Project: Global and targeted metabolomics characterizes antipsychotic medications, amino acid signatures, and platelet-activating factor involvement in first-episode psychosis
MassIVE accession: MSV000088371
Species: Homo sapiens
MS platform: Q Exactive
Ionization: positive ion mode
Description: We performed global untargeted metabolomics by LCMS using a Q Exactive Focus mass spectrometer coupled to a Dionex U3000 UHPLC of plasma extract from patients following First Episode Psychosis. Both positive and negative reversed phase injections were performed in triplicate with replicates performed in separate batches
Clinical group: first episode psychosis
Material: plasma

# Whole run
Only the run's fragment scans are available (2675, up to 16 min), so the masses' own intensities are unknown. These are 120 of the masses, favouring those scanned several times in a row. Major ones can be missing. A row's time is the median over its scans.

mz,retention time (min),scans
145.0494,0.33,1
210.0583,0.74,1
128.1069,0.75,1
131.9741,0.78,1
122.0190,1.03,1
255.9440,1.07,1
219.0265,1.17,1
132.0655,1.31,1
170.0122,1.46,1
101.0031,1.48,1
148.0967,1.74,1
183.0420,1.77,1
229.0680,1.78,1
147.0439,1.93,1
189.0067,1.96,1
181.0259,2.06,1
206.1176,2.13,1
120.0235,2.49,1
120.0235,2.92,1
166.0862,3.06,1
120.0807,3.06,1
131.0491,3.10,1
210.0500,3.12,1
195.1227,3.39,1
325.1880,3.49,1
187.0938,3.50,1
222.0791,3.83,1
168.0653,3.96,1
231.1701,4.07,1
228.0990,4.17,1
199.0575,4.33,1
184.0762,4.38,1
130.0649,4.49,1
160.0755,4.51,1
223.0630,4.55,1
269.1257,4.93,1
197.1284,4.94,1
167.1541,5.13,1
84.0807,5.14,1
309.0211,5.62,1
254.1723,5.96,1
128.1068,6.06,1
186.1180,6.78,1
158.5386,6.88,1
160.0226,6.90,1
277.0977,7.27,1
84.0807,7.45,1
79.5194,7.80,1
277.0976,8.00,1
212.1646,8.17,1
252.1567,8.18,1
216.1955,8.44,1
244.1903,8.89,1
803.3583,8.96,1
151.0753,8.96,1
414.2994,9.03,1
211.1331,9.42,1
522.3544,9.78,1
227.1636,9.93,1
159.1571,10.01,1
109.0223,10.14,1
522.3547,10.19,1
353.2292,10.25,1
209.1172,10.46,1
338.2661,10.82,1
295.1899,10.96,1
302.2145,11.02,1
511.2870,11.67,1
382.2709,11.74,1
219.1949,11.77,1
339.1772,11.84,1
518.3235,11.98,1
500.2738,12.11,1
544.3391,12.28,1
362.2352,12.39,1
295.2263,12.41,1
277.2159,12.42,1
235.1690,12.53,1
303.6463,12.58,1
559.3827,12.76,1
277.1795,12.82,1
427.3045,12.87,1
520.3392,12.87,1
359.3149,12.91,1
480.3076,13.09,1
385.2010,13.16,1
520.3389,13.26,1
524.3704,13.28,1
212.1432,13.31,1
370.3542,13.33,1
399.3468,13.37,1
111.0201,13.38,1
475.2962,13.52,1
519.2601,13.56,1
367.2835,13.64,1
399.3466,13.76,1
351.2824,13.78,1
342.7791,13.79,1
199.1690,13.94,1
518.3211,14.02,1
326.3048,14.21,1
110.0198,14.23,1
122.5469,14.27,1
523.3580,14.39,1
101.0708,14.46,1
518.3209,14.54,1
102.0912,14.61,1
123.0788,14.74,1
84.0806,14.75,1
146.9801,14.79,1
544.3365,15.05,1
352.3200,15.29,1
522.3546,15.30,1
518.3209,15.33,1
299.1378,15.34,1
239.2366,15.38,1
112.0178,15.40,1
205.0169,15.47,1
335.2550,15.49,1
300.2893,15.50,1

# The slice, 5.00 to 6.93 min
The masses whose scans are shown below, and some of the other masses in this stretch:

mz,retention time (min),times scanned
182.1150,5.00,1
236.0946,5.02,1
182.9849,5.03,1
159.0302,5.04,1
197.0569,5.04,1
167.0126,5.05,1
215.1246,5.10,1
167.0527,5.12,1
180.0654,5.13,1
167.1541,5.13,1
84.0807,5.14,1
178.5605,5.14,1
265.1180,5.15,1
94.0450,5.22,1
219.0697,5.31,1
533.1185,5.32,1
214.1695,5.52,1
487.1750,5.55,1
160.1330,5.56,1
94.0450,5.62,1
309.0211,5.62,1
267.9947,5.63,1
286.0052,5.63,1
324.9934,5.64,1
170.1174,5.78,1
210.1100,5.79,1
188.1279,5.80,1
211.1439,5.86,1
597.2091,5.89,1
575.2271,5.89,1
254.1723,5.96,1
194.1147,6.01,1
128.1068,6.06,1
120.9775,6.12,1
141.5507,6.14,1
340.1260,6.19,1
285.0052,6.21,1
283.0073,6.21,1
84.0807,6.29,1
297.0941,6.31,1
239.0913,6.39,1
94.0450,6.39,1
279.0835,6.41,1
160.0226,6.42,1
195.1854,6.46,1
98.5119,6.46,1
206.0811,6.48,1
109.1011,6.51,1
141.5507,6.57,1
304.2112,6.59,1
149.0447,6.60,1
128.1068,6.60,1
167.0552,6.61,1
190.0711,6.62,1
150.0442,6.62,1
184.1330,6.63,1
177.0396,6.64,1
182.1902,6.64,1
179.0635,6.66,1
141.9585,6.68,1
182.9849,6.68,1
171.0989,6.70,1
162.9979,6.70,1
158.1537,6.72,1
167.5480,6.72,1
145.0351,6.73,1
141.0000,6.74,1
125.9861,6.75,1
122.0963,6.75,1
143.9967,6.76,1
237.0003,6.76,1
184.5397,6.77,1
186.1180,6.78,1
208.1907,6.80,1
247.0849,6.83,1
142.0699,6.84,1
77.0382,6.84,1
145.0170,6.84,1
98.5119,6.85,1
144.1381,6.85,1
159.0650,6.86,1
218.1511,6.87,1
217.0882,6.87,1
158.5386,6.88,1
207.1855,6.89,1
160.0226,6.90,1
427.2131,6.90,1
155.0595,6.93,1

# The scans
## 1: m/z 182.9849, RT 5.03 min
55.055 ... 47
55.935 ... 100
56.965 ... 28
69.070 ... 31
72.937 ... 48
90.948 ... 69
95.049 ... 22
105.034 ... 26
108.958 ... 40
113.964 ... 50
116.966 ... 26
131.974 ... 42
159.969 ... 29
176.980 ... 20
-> Reads as inorganic or metal-containing ion.

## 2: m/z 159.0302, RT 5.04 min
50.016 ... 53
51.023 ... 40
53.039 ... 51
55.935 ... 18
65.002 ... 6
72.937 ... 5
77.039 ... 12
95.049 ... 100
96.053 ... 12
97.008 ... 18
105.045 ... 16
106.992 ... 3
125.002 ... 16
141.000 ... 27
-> Composition C6H8NO2S+; not identified further. Likely class: Benzene and substituted derivatives. The selected precursor is its M+1 isotope peak.

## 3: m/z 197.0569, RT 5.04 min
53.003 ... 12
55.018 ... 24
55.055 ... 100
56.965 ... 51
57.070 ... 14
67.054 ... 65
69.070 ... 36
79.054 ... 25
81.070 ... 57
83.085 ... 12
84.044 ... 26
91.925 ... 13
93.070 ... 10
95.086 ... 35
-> Best ion formula, uncertain: C8H14KO3+. This ion alone may not settle the call.
Peaks:
- 53.003 C3HO+
- 55.018 C3H3O+ (loss of C5H11KO2)
- 55.055 C4H7+ (loss of C4H7KO3)
- 57.070 C4H9+ (loss of C4H5KO3)
- 67.054 C5H7+ (loss of C3H7KO3)
- 69.070 C5H9+ (loss of C3H5KO3)
- 79.054 C6H7+
- 81.070 C6H9+ (loss of C2H5KO3)
- 83.085 C6H11+ (loss of C2H3KO3)
- 93.070 C7H9+
- 95.086 C7H11+ (loss of CH3KO3)

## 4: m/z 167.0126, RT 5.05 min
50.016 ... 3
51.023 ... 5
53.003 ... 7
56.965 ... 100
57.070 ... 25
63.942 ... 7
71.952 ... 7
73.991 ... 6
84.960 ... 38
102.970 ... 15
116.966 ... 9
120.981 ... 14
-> Reads as inorganic or metal-containing ion.

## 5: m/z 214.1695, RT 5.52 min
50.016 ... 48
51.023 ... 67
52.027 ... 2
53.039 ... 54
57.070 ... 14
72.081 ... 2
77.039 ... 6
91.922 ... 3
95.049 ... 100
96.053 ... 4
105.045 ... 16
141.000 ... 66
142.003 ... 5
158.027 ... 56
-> No confident formula. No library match.

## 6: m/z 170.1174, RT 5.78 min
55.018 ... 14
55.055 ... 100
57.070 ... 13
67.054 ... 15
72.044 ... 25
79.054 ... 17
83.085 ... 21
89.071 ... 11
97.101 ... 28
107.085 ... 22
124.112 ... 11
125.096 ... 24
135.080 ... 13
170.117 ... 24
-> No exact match. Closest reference: Azelaic acid, O=C(O)CCCCCCCC(=O)O ([M+H-H2O]+ 171.1016), shifted by -0.9840 (+HN -O). That gives C9H16NO2+. Reads as O replaced by NH (such as acid to amide). The scaffold is a hypothesis.
Peaks:
- 55.018 C3H3O+ (loss of C6H13NO)
- 55.055 C4H7+ (loss of C5H9NO2)
- 67.054 C5H7+ (loss of C4H9NO2)
- 72.044 C3H6NO+ (loss of C6H10O)
- 79.054 C6H7+ (loss of C3H9NO2)
- 83.085 C6H11+ (loss of C3H5NO2)
- 97.101 C7H13+ (loss of C2H3NO2)
- 107.085 C8H11+ (loss of CH5NO2)
- 124.112 C8H14N+ (loss of CH2O2)
- 125.096 C8H13O+ (loss of CH3NO)
- 135.080 C9H11O+ (loss of H2O + NH3)
- 170.117 precursor

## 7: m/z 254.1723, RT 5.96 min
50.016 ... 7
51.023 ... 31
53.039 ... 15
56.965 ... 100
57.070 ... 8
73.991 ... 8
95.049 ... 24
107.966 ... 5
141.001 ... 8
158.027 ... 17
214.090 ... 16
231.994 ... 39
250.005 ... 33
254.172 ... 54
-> Low-mass fragments fit 57.070 C4H9+, 53.039 C4H5+, 51.023 C4H3+. No confident formula. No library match.

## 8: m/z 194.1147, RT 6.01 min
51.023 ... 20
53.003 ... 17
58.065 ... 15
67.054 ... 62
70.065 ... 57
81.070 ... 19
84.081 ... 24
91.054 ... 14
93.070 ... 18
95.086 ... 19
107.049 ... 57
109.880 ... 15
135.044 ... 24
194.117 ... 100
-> Composition C9H17NNaO2+; not identified further. This ion alone may not settle the call.
Peaks:
- 51.023 C4H3+
- 53.003 C3HO+
- 58.065 C3H8N+ (loss of C6H9NaO2)
- 67.054 C5H7+ (loss of C4H10NNaO2)
- 70.065 C4H8N+ (loss of C5H9NaO2)
- 81.070 C6H9+ (loss of C3H8NNaO2)
- 84.081 C5H10N+ (loss of C4H7NaO2)
- 91.054 C7H7+
- 93.070 C7H9+
- 95.086 C7H11+ (loss of C2H6NNaO2)
- 107.049 C7H7O+
- 194.117 precursor

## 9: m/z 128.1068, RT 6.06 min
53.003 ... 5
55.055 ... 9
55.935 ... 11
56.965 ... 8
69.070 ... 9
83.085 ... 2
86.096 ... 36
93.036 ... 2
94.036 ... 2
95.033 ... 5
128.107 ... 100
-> Ion C7H14NO+, likely [M+H]+ of C7H13NO; structure open.
Peaks:
- 53.003 C3HO+
- 55.055 C4H7+ (loss of C3H7NO)
- 69.070 C5H9+ (loss of C2H5NO)
- 83.085 C6H11+ (loss of CH3NO)
- 86.096 C5H12N+ (loss of C2H2O)
- 128.107 precursor
Structure candidates, most likely first:
- 1-acetylpiperidine, CC(=O)N1CCCCC1 as [M+H]+, p=0.29
- 3-Amino-5-methylhexanoic acid, CC(C)CC(N)CC(=O)O as [M+H-H2O]+, p=0.10
- none of these, p=0.61

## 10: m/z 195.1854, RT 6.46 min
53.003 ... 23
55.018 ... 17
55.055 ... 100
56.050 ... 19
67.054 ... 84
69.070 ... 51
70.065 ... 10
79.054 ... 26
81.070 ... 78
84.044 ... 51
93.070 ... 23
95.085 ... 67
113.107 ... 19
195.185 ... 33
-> Composition C12H23N2+; not identified further. Likely class: Organonitrogen compounds.
Peaks:
- 55.055 C4H7+ (loss of C8H16N2)
- 56.050 C3H6N+ (loss of C9H17N)
- 67.054 C5H7+ (loss of C7H16N2)
- 69.070 C5H9+ (loss of C7H14N2)
- 70.065 C4H8N+ (loss of C8H15N)
- 79.054 C6H7+ (loss of C6H16N2)
- 81.070 C6H9+ (loss of C6H14N2)
- 93.070 C7H9+ (loss of C5H14N2)
- 95.085 C7H11+ (loss of C5H12N2)
- 113.107 C6H13N2+ (loss of C6H10)
- 195.185 precursor

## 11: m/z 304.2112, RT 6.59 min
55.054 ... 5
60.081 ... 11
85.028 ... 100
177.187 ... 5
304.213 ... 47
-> Tentatively the lipid CAR 8:0;O (C15H29NO5, [M+H]+).
Peaks:
- 55.054 C4H7+
- 60.081 C3H10N+
- 85.028 C4H5O2+
- 304.213 precursor

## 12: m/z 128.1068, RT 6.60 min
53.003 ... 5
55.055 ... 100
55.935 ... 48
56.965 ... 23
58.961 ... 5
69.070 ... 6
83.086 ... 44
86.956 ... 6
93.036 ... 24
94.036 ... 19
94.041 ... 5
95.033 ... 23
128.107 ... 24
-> Composition C7H14NO+; not identified further.
Peaks:
- 53.003 C3HO+
- 55.055 C4H7+ (loss of C3H7NO)
- 69.070 C5H9+ (loss of C2H5NO)
- 83.086 C6H11+ (loss of CH3NO)
- 128.107 precursor

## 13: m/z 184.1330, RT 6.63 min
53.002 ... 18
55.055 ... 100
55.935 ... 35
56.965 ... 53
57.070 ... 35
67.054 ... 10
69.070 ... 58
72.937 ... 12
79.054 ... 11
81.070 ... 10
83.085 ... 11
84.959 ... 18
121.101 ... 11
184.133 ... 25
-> Composition C10H18NO2+; not identified further.
Peaks:
- 53.002 C3HO+ (loss of C7H17NO)
- 55.055 C4H7+ (loss of C6H11NO2)
- 57.070 C4H9+ (loss of C6H9NO2)
- 67.054 C5H7+ (loss of C5H11NO2)
- 69.070 C5H9+ (loss of C5H9NO2)
- 79.054 C6H7+ (loss of C4H11NO2)
- 81.070 C6H9+ (loss of C4H9NO2)
- 83.085 C6H11+ (loss of C4H7NO2)
- 121.101 C9H13+ (loss of CH5NO2)
- 184.133 precursor

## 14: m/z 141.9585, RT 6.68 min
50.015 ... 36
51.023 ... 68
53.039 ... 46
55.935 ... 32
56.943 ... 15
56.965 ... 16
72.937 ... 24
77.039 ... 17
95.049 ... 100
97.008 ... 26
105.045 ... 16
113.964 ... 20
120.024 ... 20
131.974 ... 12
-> Probably not a sample metabolite as such: iron adduct ion, FeC3H4NO2+.

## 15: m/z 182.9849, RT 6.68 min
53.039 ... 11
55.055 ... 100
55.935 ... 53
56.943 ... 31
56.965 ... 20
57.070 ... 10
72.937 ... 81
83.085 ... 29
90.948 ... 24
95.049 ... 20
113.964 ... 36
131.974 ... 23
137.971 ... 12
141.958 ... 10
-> Probably not a sample metabolite as such: iron adduct ion, FeC5H7N2O2+.

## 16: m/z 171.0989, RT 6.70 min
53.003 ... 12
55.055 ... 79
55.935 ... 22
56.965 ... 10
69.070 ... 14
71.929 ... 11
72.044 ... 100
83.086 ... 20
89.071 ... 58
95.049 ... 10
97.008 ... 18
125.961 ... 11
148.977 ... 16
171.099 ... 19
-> Low-mass fragments fit 95.049 C6H7O+. No confident formula. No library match.

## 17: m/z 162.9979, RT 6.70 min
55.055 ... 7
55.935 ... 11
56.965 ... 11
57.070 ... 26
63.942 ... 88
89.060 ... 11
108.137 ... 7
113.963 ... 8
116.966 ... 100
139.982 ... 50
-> Reads as inorganic or metal-containing ion.

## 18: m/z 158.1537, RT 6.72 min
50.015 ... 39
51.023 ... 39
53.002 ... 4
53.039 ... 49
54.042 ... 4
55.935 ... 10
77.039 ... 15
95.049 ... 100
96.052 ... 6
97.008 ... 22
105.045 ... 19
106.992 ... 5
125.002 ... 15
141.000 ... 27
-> Best ion formula, uncertain: C9H20NO+. The call may need more than this one scan. Some main peaks are unassigned, so the spectrum may be mixed.

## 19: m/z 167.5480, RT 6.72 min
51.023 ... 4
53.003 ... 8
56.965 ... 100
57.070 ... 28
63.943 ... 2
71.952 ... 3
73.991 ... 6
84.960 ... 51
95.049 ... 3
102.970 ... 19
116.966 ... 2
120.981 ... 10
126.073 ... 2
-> Reads as inorganic or metal-containing ion.

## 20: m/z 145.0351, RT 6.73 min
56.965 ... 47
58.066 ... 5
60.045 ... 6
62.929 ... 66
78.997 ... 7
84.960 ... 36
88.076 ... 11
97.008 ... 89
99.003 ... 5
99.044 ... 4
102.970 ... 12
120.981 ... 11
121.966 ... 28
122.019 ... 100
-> No confident formula. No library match.

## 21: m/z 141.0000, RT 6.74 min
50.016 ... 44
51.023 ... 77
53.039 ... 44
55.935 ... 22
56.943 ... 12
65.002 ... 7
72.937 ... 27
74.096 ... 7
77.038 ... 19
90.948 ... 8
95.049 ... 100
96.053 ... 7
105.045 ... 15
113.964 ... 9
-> Composition C6H5O2S+; not identified further. Likely class: Benzene and substituted derivatives.
Peaks:
- 50.016 C4H2+•
- 51.023 C4H3+ (loss of C2H2O2S)
- 53.039 C4H5+ (loss of C2O2S)
- 65.002 C4HO+ (loss of C2H4OS)
- 77.038 C6H5+ (loss of O2S)

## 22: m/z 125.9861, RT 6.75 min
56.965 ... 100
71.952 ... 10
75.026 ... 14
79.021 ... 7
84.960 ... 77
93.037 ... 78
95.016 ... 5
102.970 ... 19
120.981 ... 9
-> Reads as inorganic or metal-containing ion.

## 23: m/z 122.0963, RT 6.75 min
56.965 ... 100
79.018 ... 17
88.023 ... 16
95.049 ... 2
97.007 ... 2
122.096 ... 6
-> Composition C8H12N+; not identified further. This scan alone may not settle the call. Some main peaks are unassigned, so the spectrum may be mixed.

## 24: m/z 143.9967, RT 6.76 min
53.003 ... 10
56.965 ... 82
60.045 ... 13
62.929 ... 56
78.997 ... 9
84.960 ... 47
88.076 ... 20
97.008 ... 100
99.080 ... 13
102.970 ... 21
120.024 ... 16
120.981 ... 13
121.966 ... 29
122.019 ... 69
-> Reads as inorganic or metal-containing ion. This scan alone may not settle the call.

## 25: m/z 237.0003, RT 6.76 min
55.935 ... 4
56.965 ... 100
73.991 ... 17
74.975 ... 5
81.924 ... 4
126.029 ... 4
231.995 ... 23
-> Reads as inorganic or metal-containing ion.

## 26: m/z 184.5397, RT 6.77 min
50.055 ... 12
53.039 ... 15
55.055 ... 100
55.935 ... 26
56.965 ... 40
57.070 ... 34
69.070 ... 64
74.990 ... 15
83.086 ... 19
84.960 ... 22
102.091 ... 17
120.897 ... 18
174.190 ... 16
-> No confident formula. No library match.

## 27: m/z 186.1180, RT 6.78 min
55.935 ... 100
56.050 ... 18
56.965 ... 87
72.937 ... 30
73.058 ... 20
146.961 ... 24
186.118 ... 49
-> Best ion formula, uncertain: C8H18NaO3+. The selected precursor is its M+1 isotope peak.

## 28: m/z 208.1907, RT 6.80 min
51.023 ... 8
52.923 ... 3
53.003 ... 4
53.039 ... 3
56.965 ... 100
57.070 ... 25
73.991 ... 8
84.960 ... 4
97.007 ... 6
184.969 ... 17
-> No confident formula. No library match.

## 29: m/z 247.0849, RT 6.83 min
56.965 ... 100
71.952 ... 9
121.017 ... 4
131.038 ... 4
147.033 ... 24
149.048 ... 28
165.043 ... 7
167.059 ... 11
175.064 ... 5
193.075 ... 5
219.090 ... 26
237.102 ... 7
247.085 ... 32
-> Probably not a sample metabolite as such: calcium adduct ion, CaC9H19O5+.

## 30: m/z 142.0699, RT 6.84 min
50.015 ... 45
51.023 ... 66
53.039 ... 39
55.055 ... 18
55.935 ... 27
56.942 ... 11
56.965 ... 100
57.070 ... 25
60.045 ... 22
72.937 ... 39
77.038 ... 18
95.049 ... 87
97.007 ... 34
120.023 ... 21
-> Low-mass fragments fit 57.070 C4H9+, 55.055 C4H7+, 53.039 C4H5+, 51.023 C4H3+. No confident formula. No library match.

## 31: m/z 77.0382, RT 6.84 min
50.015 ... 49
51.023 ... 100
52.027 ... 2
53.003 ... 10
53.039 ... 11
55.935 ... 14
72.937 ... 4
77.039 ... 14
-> Best ion formula, uncertain: C6H5+.
Peaks:
- 50.015 C4H2+•
- 51.023 C4H3+ (loss of C2H2)
- 77.039 precursor
Structure candidates for C6H6O [M+H-H2O]+, most likely first:
- Phenol, Oc1ccccc1, p=0.40
- none of these, p=0.60

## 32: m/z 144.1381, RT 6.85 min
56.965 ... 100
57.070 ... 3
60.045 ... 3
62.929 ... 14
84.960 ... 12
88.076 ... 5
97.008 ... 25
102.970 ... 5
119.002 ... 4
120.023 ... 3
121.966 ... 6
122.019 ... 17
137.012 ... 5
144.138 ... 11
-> Composition C8H18NO+; not identified further. This scan alone may not settle the call. Some main peaks are unassigned, so the spectrum may be mixed.

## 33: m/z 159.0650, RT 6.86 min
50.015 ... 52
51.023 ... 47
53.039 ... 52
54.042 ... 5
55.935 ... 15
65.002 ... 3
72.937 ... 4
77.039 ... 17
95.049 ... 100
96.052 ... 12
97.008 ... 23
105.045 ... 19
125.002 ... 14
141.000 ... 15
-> Ion C7H11O4+, likely [M+H]+ of C7H10O4; structure open.
Peaks:
- 50.015 C4H2+•
- 51.023 C4H3+ (loss of C3H8O4)
- 53.039 C4H5+ (loss of C3H6O4)
- 77.039 C6H5+
- 95.049 C6H7O+ (loss of CH2O2 + H2O)

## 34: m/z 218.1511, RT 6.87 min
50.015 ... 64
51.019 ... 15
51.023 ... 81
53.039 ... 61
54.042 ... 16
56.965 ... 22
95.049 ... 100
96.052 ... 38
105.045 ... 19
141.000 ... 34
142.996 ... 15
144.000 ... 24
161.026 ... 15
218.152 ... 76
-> Ion C12H21NNaO+, likely [M+Na]+ of C12H21NO; structure open. This ion alone may not settle the call.
Peaks:
- 50.015 C4H2+•
- 51.023 C4H3+ (loss of C8H18NNaO)
- 53.039 C4H5+ (loss of C8H16NNaO)
- 95.049 C6H7O+ (loss of C6H14NNa)
- 218.152 precursor

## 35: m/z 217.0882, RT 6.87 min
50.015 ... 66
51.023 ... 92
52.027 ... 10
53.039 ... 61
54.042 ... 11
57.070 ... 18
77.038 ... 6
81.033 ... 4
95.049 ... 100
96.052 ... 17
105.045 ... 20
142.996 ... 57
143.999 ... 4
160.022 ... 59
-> Low-mass fragments fit 95.049 C6H7O+, 57.070 C4H9+, 53.039 C4H5+, 51.023 C4H3+. Formula candidates: C10H17O3S+ 0.08. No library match.

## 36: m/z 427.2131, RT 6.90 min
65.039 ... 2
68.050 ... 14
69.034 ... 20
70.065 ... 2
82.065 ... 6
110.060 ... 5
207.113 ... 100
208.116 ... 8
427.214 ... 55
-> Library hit: Paliperidone; C23H27FN4O3; [M+H]+; c1(=O)c(CCN2CCC(c3noc4cc(F)ccc34)CC2)c(C)nc2n1CCCC2O. Belongs to Organoheterocyclic compounds > Pyridopyrimidines.
Peaks:
- 68.050 C4H6N+
- 69.034 C4H5O+
- 82.065 C5H8N+
- 207.113 C11H15N2O2+
- 427.214 precursor

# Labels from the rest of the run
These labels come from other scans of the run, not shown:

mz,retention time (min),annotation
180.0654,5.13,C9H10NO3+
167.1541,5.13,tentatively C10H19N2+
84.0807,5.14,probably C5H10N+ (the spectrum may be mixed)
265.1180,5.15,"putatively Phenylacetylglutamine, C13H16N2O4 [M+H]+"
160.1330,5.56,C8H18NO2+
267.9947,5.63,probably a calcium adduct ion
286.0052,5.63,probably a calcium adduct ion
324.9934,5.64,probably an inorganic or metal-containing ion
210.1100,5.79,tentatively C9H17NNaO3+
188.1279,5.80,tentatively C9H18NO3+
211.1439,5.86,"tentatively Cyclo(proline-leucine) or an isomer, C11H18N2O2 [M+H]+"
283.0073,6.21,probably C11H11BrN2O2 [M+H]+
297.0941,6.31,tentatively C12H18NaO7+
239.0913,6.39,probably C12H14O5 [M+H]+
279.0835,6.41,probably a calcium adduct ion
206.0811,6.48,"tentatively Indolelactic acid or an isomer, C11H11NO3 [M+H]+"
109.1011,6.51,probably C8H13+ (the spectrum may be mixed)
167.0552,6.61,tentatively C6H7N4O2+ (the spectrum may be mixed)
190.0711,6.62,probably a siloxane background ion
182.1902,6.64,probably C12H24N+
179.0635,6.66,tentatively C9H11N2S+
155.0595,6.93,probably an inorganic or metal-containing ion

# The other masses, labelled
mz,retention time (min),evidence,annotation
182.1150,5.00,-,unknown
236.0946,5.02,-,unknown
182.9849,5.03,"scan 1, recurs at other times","probably an inorganic or metal-containing ion (perhaps background, or a peak's tail)"
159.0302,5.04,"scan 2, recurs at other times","perhaps an isotope peak of C6H8NO2S+ (perhaps background, or a peak's tail)"
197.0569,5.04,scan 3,tentatively C8H14KO3+
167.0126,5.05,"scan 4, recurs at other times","probably an inorganic or metal-containing ion (perhaps background, or a peak's tail)"
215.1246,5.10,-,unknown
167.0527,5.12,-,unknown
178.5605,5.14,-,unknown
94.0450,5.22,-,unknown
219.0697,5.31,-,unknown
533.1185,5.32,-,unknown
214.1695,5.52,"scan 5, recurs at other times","unknown (perhaps background, or a peak's tail)"
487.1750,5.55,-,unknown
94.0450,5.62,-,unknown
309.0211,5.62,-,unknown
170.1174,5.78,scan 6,C9H16NO2+
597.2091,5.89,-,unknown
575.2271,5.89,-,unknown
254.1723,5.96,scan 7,unknown
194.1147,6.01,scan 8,probably C9H17NNaO2+
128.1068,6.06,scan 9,probably C7H13NO [M+H]+
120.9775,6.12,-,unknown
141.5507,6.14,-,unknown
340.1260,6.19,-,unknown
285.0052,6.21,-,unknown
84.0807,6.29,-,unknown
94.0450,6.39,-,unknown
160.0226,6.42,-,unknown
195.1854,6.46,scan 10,C12H23N2+
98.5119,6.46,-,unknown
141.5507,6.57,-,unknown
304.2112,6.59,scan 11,"tentatively CAR 8:0;O, C15H29NO5 [M+H]+"
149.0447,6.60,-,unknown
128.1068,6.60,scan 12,C7H14NO+
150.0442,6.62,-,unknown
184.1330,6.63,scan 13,C10H18NO2+
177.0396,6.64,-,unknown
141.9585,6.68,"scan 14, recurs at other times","probably an iron adduct ion (perhaps background, or a peak's tail)"
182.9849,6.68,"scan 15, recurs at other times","probably an iron adduct ion (perhaps background, or a peak's tail)"
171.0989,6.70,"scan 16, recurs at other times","unknown (perhaps background, or a peak's tail)"
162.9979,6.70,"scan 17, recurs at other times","probably an inorganic or metal-containing ion (perhaps background, or a peak's tail)"
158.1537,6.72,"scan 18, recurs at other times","tentatively C9H20NO+ (the spectrum may be mixed) (perhaps background, or a peak's tail)"
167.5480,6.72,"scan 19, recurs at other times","probably an inorganic or metal-containing ion (perhaps background, or a peak's tail)"
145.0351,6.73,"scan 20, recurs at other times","unknown (perhaps background, or a peak's tail)"
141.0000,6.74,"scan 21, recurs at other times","C6H5O2S+ (perhaps background, or a peak's tail)"
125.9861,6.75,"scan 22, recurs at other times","probably an inorganic or metal-containing ion (perhaps background, or a peak's tail)"
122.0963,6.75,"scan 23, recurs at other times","probably C8H12N+ (the spectrum may be mixed) (perhaps background, or a peak's tail)"
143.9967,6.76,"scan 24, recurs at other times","probably an inorganic or metal-containing ion (perhaps background, or a peak's tail)"
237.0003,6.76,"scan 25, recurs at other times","probably an inorganic or metal-containing ion (perhaps background, or a peak's tail)"
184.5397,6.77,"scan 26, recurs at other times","unknown (perhaps background, or a peak's tail)"
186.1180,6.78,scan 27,perhaps an isotope peak of C8H18NaO3+
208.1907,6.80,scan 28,unknown
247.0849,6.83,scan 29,probably a calcium adduct ion
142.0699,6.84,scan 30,unknown
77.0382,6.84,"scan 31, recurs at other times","tentatively C6H5+ (perhaps background, or a peak's tail)"
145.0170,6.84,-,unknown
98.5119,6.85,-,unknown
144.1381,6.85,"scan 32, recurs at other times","probably C8H18NO+ (the spectrum may be mixed) (perhaps background, or a peak's tail)"
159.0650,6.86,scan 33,probably C7H10O4 [M+H]+
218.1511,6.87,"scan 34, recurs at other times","probably C12H21NO [M+Na]+ (perhaps background, or a peak's tail)"
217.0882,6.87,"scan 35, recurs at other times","unknown (perhaps background, or a peak's tail)"
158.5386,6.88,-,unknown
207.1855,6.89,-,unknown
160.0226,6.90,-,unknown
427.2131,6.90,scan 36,"putatively Paliperidone, C23H27FN4O3 [M+H]+"